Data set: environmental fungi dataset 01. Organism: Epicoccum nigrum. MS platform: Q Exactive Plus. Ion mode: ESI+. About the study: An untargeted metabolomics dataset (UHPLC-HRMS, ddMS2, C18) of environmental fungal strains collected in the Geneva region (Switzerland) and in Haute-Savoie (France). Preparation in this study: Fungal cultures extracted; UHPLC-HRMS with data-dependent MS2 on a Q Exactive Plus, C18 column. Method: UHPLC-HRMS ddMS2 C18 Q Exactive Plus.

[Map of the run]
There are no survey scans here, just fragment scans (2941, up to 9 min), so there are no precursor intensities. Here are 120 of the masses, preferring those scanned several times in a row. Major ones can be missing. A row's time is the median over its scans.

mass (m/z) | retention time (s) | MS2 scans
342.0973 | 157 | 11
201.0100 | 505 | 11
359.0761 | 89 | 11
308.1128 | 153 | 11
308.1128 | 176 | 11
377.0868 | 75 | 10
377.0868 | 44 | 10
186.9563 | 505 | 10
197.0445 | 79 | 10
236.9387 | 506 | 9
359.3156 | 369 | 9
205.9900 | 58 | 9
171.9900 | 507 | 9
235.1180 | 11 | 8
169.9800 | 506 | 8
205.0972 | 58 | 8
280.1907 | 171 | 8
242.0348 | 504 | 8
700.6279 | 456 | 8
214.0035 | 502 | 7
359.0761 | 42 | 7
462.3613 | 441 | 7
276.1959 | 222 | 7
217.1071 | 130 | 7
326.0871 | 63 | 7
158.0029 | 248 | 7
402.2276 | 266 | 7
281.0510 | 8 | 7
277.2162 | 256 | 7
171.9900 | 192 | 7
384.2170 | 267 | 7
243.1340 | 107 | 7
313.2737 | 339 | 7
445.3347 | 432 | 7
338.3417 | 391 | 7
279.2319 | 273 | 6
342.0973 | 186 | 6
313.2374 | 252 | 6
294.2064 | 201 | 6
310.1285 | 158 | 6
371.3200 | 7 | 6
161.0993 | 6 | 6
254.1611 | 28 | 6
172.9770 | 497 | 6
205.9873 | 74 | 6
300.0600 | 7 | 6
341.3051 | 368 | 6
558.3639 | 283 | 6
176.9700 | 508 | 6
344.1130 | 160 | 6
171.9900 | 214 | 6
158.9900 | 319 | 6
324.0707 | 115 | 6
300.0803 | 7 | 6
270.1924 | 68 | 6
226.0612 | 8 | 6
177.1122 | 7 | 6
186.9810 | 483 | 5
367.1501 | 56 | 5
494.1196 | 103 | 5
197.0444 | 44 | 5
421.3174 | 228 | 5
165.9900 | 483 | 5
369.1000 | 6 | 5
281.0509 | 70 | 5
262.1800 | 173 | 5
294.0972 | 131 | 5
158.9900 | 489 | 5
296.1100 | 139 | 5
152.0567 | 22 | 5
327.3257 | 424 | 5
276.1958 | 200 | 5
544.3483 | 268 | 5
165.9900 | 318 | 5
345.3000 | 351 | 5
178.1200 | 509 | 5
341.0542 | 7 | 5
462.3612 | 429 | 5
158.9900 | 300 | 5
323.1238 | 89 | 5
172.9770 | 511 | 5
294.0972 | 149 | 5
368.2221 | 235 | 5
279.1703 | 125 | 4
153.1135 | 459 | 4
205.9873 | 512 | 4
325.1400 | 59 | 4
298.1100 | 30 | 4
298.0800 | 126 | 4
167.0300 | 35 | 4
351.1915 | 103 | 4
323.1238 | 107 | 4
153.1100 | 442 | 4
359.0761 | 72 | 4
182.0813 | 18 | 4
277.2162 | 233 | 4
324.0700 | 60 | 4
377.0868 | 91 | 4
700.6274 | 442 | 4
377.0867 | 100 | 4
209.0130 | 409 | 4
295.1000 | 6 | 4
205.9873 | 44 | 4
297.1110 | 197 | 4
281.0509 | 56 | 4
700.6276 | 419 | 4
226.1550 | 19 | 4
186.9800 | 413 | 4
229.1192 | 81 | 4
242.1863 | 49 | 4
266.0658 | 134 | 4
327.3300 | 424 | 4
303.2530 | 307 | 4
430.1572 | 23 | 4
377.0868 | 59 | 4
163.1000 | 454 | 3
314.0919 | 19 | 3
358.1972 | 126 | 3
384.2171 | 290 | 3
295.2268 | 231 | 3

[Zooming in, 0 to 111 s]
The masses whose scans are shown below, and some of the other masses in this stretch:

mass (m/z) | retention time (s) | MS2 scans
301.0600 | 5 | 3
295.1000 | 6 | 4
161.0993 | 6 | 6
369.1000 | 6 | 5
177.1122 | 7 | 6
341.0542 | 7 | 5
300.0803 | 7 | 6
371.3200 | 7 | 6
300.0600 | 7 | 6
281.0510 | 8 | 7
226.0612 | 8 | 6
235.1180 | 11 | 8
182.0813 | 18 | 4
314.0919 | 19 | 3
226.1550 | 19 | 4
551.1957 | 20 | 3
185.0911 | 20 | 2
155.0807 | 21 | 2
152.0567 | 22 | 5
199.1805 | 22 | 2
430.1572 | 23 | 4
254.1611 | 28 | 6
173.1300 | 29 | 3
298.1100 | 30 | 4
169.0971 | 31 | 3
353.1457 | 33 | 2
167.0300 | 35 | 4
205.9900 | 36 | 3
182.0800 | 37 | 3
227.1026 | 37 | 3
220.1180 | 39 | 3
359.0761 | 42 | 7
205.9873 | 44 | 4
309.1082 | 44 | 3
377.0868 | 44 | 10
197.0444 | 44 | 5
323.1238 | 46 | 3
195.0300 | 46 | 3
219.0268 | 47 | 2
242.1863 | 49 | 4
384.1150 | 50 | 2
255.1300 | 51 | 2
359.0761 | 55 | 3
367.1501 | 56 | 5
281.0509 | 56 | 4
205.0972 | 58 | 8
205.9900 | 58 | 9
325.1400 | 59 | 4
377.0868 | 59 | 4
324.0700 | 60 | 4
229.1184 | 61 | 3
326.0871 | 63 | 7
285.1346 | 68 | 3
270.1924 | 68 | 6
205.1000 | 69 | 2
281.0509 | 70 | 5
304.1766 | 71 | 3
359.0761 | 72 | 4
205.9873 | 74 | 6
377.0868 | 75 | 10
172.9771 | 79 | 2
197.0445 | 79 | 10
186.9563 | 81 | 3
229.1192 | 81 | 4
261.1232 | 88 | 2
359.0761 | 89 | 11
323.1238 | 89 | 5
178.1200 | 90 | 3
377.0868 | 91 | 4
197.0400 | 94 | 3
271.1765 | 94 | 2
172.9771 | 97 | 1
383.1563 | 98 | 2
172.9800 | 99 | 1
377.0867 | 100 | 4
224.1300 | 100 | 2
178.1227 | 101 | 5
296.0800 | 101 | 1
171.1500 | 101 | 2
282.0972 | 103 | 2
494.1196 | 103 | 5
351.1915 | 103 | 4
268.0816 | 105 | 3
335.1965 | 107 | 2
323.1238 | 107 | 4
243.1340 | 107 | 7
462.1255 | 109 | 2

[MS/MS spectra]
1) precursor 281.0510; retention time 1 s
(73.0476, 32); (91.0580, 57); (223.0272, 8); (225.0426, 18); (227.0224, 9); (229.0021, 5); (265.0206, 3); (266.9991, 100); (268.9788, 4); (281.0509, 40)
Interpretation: Likely siloxane background ion. Estimated probability 0.95.

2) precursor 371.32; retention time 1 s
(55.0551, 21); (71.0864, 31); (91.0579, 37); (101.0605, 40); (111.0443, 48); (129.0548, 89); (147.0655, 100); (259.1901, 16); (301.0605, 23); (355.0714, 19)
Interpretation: By mass alone: 147.0655 C6H11O4+, 129.0548 C6H9O3+, 111.0443 C6H7O2+.

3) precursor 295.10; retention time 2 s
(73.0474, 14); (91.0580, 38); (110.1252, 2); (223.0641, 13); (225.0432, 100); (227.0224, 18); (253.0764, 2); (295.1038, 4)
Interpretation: Likely siloxane background ion. Estimated probability 0.95.

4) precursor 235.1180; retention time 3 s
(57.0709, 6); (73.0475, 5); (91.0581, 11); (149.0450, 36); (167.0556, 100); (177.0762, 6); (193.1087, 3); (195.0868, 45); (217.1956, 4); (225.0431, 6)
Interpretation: Likely siloxane background ion. Estimated probability 0.95.

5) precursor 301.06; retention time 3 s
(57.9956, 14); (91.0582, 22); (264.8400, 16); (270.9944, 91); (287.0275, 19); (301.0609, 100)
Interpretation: Likely inorganic or metal-containing ion. This scan alone may not settle the call. Estimated probability 0.78.

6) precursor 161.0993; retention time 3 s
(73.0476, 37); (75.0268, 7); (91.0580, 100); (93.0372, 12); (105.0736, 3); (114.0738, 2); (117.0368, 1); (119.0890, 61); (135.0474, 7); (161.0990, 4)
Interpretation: No confident match or formula.

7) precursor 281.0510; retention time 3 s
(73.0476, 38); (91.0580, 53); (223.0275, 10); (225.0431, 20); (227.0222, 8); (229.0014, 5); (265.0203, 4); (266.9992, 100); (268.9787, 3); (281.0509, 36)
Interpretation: Likely siloxane background ion. Estimated probability 0.95.

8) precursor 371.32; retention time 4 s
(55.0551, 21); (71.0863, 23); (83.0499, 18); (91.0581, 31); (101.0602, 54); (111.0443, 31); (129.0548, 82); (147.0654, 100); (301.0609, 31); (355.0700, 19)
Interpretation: By mass alone: 147.0654 C6H11O4+, 129.0548 C6H9O3+, 111.0443 C6H7O2+, 101.0602 C5H9O2+.

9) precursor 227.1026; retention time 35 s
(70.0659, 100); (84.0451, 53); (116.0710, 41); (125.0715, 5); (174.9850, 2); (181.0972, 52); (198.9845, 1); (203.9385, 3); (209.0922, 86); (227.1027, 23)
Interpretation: Neutral formula C10H14N2O4 ([M+H]+); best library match PyroGlu-Pro, SMILES O=C1CCC(C(=O)N2CCCC2C(=O)O)N1.
Annotated peaks: 70.0659 C4H8N+ pyrrolinium (proline/pyrrolidine immonium); 84.0451 C4H6NO+ (piece *C1CCC(=O)N1); 116.0710 C5H10NO2+; 125.0715 C6H9N2O+; 181.0972 C9H13N2O2+ (CH2O2 lost); 209.0922 C10H13N2O3+ (H2O lost); 227.1027 precursor

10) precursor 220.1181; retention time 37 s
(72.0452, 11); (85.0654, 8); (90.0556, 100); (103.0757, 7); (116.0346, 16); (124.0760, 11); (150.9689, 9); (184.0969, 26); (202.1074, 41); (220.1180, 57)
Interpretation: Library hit: pantothenic acid; C9H17NO5; [M+H]+; CC(C)(CO)C(O)C(=O)NCCC(=O)O.
Annotated peaks: 72.0452 C3H6NO+; 85.0654 C5H9O+; 90.0556 C3H8NO2+; 103.0757 C5H11O2+ (piece *C(O)C(C)(C)CO); 116.0346 C4H6NO3+ (piece *C(=O)NCCC(=O)O); 124.0760 C7H10NO+; 184.0969 C9H14NO3+ (2 H2O lost); 202.1074 C9H16NO4+ (H2O lost); 220.1180 precursor

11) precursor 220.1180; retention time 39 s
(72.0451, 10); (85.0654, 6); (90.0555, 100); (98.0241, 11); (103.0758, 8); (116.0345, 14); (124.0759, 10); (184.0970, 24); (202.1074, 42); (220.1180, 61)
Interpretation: Neutral formula C9H17NO5 ([M+H]+); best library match pantothenic acid, SMILES CC(C)(CO)C(O)C(=O)NCCC(=O)O.
Annotated peaks: 72.0451 C3H6NO+; 85.0654 C5H9O+; 90.0555 C3H8NO2+; 98.0241 C4H4NO2+; 103.0758 C5H11O2+ (piece *C(O)C(C)(C)CO); 116.0345 C4H6NO3+ (piece *C(=O)NCCC(=O)O); 124.0759 C7H10NO+; 184.0970 C9H14NO3+ (2 H2O lost); 202.1074 C9H16NO4+ (H2O lost); 220.1180 precursor

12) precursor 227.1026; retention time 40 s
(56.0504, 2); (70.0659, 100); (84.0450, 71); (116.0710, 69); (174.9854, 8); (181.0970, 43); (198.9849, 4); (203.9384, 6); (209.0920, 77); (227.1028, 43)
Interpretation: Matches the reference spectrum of PyroGlu-Pro. Formula C10H14N2O4, ion [M+H]+, structure O=C1CCC(C(=O)N2CCCC2C(=O)O)N1.
Annotated peaks: 56.0504 C3H6N+; 70.0659 C4H8N+ pyrrolinium (proline/pyrrolidine immonium); 84.0450 C4H6NO+ (piece *C1CCC(=O)N1); 116.0710 C5H10NO2+; 181.0970 C9H13N2O2+ (CH2O2 lost); 209.0920 C10H13N2O3+ (H2O lost); 227.1028 precursor

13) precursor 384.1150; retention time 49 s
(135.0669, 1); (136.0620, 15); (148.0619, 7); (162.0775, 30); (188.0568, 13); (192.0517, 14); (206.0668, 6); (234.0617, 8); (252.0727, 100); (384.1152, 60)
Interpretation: Neutral formula C14H17N5O8 ([M+H]+); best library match S-N6-succinyladenosine, SMILES O=C(O)CC(Nc1ncnc2c1ncn2C1OC(CO)C(O)C1O)C(=O)O.
Annotated peaks: 136.0620 C5H6N5+ protonated adenine; 148.0619 C6H6N5+; 162.0775 C7H8N5+; 188.0568 C8H6N5O+; 192.0517 C7H6N5O2+; 252.0727 C9H10N5O4+ (piece *n1cnc2c(NC(CC(=O)O)C(=O)O)ncnc21); 384.1152 precursor

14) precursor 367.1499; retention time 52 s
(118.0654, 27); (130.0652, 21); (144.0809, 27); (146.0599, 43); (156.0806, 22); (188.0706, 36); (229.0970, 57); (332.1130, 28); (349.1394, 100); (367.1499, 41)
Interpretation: Formula C17H22N2O7 ([M+H]+), rings plus double bonds: 8. No structure assigned.
Annotated peaks: 118.0654 C8H8N+; 130.0652 C9H8N+; 144.0809 C10H10N+; 146.0599 C9H8NO+; 156.0806 C11H10N+; 188.0706 C11H10NO2+; 229.0970 C13H13N2O2+; 332.1130 C17H18NO6+ (H2O + NH3 lost); 349.1394 C17H21N2O6+ (H2O lost); 367.1499 precursor

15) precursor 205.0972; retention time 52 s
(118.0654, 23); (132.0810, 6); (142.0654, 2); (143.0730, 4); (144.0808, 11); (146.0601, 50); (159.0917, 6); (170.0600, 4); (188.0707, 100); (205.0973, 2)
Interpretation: [M+H]+, C11H12N2O2, NC(Cc1c[nH]c2ccccc12)C(=O)O, Tryptophan [level 2] Could also be O=C(O)CNCc1c[nH]c2ccccc12.
Annotated peaks: 118.0654 C8H8N+ (C3H5NO2 lost); 132.0810 C9H10N+ (C2H3NO2 lost); 142.0654 C10H8N+ (CH5NO2 lost); 144.0808 C10H10N+ (CH3NO2 lost); 146.0601 C9H8NO+ (C2H5NO lost); 159.0917 C10H11N2+ (CH2O2 lost); 170.0600 C11H8NO+ (H2O + NH3 lost); 188.0707 C11H10NO2+ (NH3 lost); 205.0973 precursor

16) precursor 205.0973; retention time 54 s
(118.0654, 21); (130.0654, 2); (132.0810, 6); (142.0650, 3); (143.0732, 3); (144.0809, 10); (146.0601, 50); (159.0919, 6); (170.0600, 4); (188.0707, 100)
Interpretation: Level 2: Tryptophan | C11H12N2O2 | [M+H]+ | NC(Cc1c[nH]c2ccccc12)C(=O)O Alternative with the same formula: O=C(O)CNCc1c[nH]c2ccccc12.
Annotated peaks: 118.0654 C8H8N+ (C3H5NO2 lost); 130.0654 C9H8N+ (C2H5NO2 lost); 132.0810 C9H10N+ (C2H3NO2 lost); 142.0650 C10H8N+ (CH5NO2 lost); 144.0809 C10H10N+ (CH3NO2 lost); 146.0601 C9H8NO+ (C2H5NO lost); 159.0919 C10H11N2+ (CH2O2 lost); 170.0600 C11H8NO+ (H2O + NH3 lost); 188.0707 C11H10NO2+ (NH3 lost)

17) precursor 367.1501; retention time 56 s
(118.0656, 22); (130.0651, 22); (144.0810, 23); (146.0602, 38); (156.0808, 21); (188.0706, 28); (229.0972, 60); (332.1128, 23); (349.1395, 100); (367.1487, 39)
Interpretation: Formula only (level 4): C17H22N2O7, [M+H]+.
Annotated peaks: 118.0656 C8H8N+; 130.0651 C9H8N+; 144.0810 C10H10N+; 146.0602 C9H8NO+; 156.0808 C11H10N+; 188.0706 C11H10NO2+; 229.0972 C13H13N2O2+; 332.1128 C17H18NO6+ (H2O + NH3 lost); 349.1395 C17H21N2O6+ (H2O lost); 367.1487 precursor

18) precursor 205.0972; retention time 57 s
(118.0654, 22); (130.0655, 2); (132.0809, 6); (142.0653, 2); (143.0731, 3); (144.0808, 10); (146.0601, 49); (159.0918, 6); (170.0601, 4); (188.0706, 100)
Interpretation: Putatively Tryptophan (C11H12N2O2, [M+H]+): NC(Cc1c[nH]c2ccccc12)C(=O)O Could also be O=C(O)CNCc1c[nH]c2ccccc12.
Annotated peaks: 118.0654 C8H8N+ (C3H5NO2 lost); 130.0655 C9H8N+ (C2H5NO2 lost); 132.0809 C9H10N+ (C2H3NO2 lost); 142.0653 C10H8N+ (CH5NO2 lost); 144.0808 C10H10N+ (CH3NO2 lost); 146.0601 C9H8NO+ (C2H5NO lost); 159.0918 C10H11N2+ (CH2O2 lost); 170.0601 C11H8NO+ (H2O + NH3 lost); 188.0706 C11H10NO2+ (NH3 lost)

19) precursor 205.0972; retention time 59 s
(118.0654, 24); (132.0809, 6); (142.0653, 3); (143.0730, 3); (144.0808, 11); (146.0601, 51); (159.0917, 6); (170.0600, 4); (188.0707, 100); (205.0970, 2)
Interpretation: Level 2: Tryptophan | C11H12N2O2 | [M+H]+ | NC(Cc1c[nH]c2ccccc12)C(=O)O The spectrum does not separate it from O=C(O)CNCc1c[nH]c2ccccc12.
Annotated peaks: 118.0654 C8H8N+ (C3H5NO2 lost); 132.0809 C9H10N+ (C2H3NO2 lost); 142.0653 C10H8N+ (CH5NO2 lost); 144.0808 C10H10N+ (CH3NO2 lost); 146.0601 C9H8NO+ (C2H5NO lost); 159.0917 C10H11N2+ (CH2O2 lost); 170.0600 C11H8NO+ (H2O + NH3 lost); 188.0707 C11H10NO2+ (NH3 lost); 205.0970 precursor

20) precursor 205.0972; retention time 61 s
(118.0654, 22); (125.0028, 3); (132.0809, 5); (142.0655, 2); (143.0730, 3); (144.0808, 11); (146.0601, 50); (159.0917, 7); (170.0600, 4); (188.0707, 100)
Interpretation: [M+H]+, C11H12N2O2, NC(Cc1c[nH]c2ccccc12)C(=O)O, Tryptophan [level 2] Ambiguous: O=C(O)CNCc1c[nH]c2ccccc12 fits too.
Annotated peaks: 118.0654 C8H8N+ (C3H5NO2 lost); 132.0809 C9H10N+ (C2H3NO2 lost); 142.0655 C10H8N+ (CH5NO2 lost); 144.0808 C10H10N+ (CH3NO2 lost); 146.0601 C9H8NO+ (C2H5NO lost); 159.0917 C10H11N2+ (CH2O2 lost); 170.0600 C11H8NO+ (H2O + NH3 lost); 188.0707 C11H10NO2+ (NH3 lost)

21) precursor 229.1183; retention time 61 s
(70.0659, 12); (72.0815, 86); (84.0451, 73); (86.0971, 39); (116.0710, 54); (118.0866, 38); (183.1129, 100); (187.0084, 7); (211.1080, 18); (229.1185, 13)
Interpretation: Neutral formula C10H16N2O4 ([M+H]+); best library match Pyroglutamylvaline, SMILES CC(C)C(NC(=O)C1CCC(=O)N1)C(=O)O.
Annotated peaks: 70.0659 C4H8N+ pyrrolinium (proline/pyrrolidine immonium); 72.0815 C4H10N+ valine immonium; 84.0451 C4H6NO+ (piece *C1CCC(=O)N1); 86.0971 C5H12N+; 116.0710 C5H10NO2+; 118.0866 C5H12NO2+; 183.1129 C9H15N2O2+ (CH2O2 lost); 211.1080 C10H15N2O3+ (H2O lost); 229.1185 precursor

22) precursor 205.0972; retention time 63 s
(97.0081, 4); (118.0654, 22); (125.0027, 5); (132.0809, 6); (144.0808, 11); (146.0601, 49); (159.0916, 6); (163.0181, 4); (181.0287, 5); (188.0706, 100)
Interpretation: Putatively Tryptophan (C11H12N2O2, [M+H]+): NC(Cc1c[nH]c2ccccc12)C(=O)O The spectrum does not separate it from O=C(O)CNCc1c[nH]c2ccccc12.
Annotated peaks: 118.0654 C8H8N+ (C3H5NO2 lost); 132.0809 C9H10N+ (C2H3NO2 lost); 144.0808 C10H10N+ (CH3NO2 lost); 146.0601 C9H8NO+ (C2H5NO lost); 159.0916 C10H11N2+ (CH2O2 lost); 188.0706 C11H10NO2+ (NH3 lost)

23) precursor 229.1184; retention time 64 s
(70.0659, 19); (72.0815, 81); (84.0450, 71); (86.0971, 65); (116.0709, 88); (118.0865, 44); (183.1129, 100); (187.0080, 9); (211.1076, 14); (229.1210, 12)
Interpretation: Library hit: Pyroglutamylvaline; C10H16N2O4; [M+H]+; C(=O)(NC(C(=O)O)C(C)C)C1CCC(=O)N1.
Annotated peaks: 70.0659 C4H8N+ pyrrolinium (proline/pyrrolidine immonium); 72.0815 C4H10N+ valine immonium; 84.0450 C4H6NO+ (piece *C1CCC(=O)N1); 86.0971 C5H12N+; 116.0709 C5H10NO2+; 118.0865 C5H12NO2+; 183.1129 C9H15N2O2+ (CH2O2 lost); 211.1076 C10H15N2O3+ (H2O lost); 229.1210 precursor

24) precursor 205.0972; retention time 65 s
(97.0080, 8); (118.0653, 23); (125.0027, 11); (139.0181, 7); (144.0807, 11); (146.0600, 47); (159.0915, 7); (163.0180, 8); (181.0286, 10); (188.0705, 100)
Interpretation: Level 2: Tryptophan | C11H12N2O2 | [M+H]+ | NC(Cc1c[nH]c2ccccc12)C(=O)O Could also be O=C(O)CNCc1c[nH]c2ccccc12.
Annotated peaks: 118.0653 C8H8N+ (C3H5NO2 lost); 144.0807 C10H10N+ (CH3NO2 lost); 146.0600 C9H8NO+ (C2H5NO lost); 159.0915 C10H11N2+ (CH2O2 lost); 188.0705 C11H10NO2+ (NH3 lost)

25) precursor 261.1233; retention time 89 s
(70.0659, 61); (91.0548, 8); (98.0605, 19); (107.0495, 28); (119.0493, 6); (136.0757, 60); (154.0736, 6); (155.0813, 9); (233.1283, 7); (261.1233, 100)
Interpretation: Neutral formula C14H16N2O3 ([M+H]+); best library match cyclo(tyrosyl-prolyl), SMILES O=C1C(Cc2ccc(O)cc2)N=C(O)C2CCCN12.
Annotated peaks: 70.0659 C4H8N+ pyrrolinium (proline/pyrrolidine immonium); 98.0605 C5H8NO+; 107.0495 C7H7O+ hydroxybenzyl; 119.0493 C8H7O+; 136.0757 C8H10NO+ tyrosine immonium; 155.0813 C7H11N2O2+ (piece *C1N=C(O)C2CCCN2C1=O); 233.1283 C13H17N2O2+ (CO lost); 261.1233 precursor

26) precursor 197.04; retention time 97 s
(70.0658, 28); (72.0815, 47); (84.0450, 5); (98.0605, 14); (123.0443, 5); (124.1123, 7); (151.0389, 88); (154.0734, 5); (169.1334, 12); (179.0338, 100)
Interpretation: By mass alone: 98.0605 C5H8NO+, 84.0450 C4H6NO+.

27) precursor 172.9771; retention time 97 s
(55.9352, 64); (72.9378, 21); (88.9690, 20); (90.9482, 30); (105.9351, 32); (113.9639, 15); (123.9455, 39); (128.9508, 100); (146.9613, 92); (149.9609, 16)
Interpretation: Likely inorganic or metal-containing ion. Estimated probability 0.80.

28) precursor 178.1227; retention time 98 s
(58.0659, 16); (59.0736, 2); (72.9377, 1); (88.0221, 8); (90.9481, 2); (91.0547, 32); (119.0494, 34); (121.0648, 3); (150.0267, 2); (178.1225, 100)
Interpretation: By mass alone: 121.0648 C8H9O+, 91.0547 C7H7+. Possible markers: 91.0547 (benzyl or tropylium).

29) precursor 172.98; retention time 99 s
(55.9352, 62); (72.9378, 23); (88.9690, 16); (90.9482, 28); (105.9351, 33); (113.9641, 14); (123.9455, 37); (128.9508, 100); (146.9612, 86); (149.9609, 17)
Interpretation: Likely inorganic or metal-containing ion. Estimated probability 0.80.

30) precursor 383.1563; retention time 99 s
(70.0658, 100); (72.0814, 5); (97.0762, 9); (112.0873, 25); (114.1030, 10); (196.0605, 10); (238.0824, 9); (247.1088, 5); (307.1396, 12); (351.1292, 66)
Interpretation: By mass alone: 114.1030 C5H12N3+, 112.0873 C5H10N3+, 97.0762 C5H9N2+, 72.0814 C4H10N+.

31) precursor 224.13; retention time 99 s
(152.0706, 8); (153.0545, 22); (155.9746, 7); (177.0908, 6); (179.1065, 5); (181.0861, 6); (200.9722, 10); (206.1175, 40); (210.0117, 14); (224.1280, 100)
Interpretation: By mass alone: 153.0545 C8H9O3+, 152.0706 C8H10NO2+.

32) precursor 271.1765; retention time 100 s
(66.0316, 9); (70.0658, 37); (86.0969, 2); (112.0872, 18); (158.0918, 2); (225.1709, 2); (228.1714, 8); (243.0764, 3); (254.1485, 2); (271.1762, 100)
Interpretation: By mass alone: 112.0872 C5H10N3+, 86.0969 C5H12N+.

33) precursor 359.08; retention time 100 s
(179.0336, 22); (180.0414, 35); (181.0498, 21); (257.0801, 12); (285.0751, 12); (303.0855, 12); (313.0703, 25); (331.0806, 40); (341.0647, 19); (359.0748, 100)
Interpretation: Likely calcium adduct ion: CaC17H19O6+. Estimated probability 0.53.

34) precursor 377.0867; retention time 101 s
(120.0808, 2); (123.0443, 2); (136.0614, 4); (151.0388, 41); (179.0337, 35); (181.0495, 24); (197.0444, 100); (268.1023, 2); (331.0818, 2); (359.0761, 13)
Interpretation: By mass alone: 151.0388 C8H7O3+.

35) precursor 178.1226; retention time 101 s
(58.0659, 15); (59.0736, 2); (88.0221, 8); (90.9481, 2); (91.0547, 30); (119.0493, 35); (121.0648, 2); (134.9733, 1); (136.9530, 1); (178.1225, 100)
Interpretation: By mass alone: 121.0648 C8H9O+, 91.0547 C7H7+. Possible markers: 91.0547 (benzyl or tropylium).

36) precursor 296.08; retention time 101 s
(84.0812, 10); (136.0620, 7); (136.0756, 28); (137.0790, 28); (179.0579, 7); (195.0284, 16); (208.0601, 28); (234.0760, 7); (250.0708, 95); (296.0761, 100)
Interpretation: By mass alone: 136.0756 C8H10NO+, 136.0620 C5H6N5+, 84.0812 C5H10N+. Possible markers: 136.0756 (tyrosine immonium).

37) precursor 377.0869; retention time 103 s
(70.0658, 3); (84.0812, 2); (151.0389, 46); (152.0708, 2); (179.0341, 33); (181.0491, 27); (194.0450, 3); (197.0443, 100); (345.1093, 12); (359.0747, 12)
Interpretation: By mass alone: 151.0389 C8H7O3+.

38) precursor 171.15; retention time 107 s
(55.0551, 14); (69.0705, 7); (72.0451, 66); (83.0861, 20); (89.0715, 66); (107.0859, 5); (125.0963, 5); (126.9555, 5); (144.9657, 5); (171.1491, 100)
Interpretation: By mass alone: 125.0963 C8H13O+, 89.0715 C3H9N2O+, 83.0861 C6H11+, 69.0705 C5H9+.

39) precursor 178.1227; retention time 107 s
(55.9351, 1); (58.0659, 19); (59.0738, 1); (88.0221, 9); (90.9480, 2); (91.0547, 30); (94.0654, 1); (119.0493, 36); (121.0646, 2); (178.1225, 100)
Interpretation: By mass alone: 121.0646 C8H9O+, 91.0547 C7H7+. Possible markers: 91.0547 (benzyl or tropylium).

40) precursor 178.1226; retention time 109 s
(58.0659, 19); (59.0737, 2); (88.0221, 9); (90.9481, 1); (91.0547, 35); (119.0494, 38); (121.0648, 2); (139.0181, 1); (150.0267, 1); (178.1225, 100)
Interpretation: By mass alone: 121.0648 C8H9O+, 91.0547 C7H7+. Possible markers: 91.0547 (benzyl or tropylium).

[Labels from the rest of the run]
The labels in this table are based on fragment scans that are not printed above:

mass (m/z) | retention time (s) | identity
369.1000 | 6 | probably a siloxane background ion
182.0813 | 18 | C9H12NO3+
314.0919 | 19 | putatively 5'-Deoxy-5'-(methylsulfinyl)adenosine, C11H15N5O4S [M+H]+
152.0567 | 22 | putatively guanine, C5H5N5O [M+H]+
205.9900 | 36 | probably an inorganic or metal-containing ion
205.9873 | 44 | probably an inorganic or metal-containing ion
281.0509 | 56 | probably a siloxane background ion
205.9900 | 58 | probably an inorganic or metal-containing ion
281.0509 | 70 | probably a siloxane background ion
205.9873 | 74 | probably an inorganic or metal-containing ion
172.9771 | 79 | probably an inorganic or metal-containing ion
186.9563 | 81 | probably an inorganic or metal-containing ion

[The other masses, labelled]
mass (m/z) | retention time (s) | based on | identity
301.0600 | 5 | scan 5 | probably an inorganic or metal-containing ion
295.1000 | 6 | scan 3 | probably a siloxane background ion
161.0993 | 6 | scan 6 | unassigned
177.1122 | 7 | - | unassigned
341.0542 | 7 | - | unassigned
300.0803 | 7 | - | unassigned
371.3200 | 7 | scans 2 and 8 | unassigned
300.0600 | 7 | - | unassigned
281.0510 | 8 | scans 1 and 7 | probably a siloxane background ion
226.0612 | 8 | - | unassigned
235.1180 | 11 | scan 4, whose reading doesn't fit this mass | unassigned
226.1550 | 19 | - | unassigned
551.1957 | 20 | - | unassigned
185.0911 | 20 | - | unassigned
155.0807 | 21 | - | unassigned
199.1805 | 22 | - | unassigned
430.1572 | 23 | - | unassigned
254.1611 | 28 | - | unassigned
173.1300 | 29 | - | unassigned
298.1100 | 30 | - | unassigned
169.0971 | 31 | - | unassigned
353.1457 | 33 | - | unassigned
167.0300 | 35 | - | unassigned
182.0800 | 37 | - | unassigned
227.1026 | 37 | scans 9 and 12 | putatively PyroGlu-Pro, C10H14N2O4 [M+H]+
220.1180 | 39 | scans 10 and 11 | putatively pantothenic acid, C9H17NO5 [M+H]+
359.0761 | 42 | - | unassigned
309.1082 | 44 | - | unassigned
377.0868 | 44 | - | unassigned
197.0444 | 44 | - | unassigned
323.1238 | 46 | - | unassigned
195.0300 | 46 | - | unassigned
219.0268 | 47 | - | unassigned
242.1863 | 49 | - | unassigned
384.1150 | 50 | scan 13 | putatively S-N6-succinyladenosine, C14H17N5O8 [M+H]+
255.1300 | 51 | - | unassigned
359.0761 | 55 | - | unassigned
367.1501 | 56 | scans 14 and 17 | probably C17H22N2O7 [M+H]+
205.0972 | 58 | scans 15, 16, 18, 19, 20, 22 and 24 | putatively Tryptophan or an isomer, C11H12N2O2 [M+H]+
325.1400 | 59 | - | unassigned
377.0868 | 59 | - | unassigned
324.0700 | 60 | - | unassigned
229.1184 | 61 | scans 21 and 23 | putatively Pyroglutamylvaline, C10H16N2O4 [M+H]+
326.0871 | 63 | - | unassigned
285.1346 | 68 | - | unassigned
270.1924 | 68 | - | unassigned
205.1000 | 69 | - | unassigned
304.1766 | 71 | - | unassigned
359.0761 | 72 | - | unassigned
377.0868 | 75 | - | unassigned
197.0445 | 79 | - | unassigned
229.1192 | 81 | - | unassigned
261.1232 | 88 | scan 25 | putatively cyclo(tyrosyl-prolyl), C14H16N2O3 [M+H]+
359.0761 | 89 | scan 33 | probably a calcium adduct ion
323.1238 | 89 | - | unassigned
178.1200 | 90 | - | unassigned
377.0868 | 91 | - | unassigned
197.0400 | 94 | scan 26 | unassigned
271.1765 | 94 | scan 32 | unassigned
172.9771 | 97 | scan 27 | probably an inorganic or metal-containing ion
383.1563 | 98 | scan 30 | unassigned
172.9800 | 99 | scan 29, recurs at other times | probably an inorganic or metal-containing ion (perhaps background, or a peak's tail)
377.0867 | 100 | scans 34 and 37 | unassigned
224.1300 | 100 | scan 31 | unassigned
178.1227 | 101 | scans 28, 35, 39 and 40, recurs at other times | unassigned (perhaps background, or a peak's tail)
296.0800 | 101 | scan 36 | unassigned
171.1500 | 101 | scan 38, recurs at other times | unassigned (perhaps background, or a peak's tail)
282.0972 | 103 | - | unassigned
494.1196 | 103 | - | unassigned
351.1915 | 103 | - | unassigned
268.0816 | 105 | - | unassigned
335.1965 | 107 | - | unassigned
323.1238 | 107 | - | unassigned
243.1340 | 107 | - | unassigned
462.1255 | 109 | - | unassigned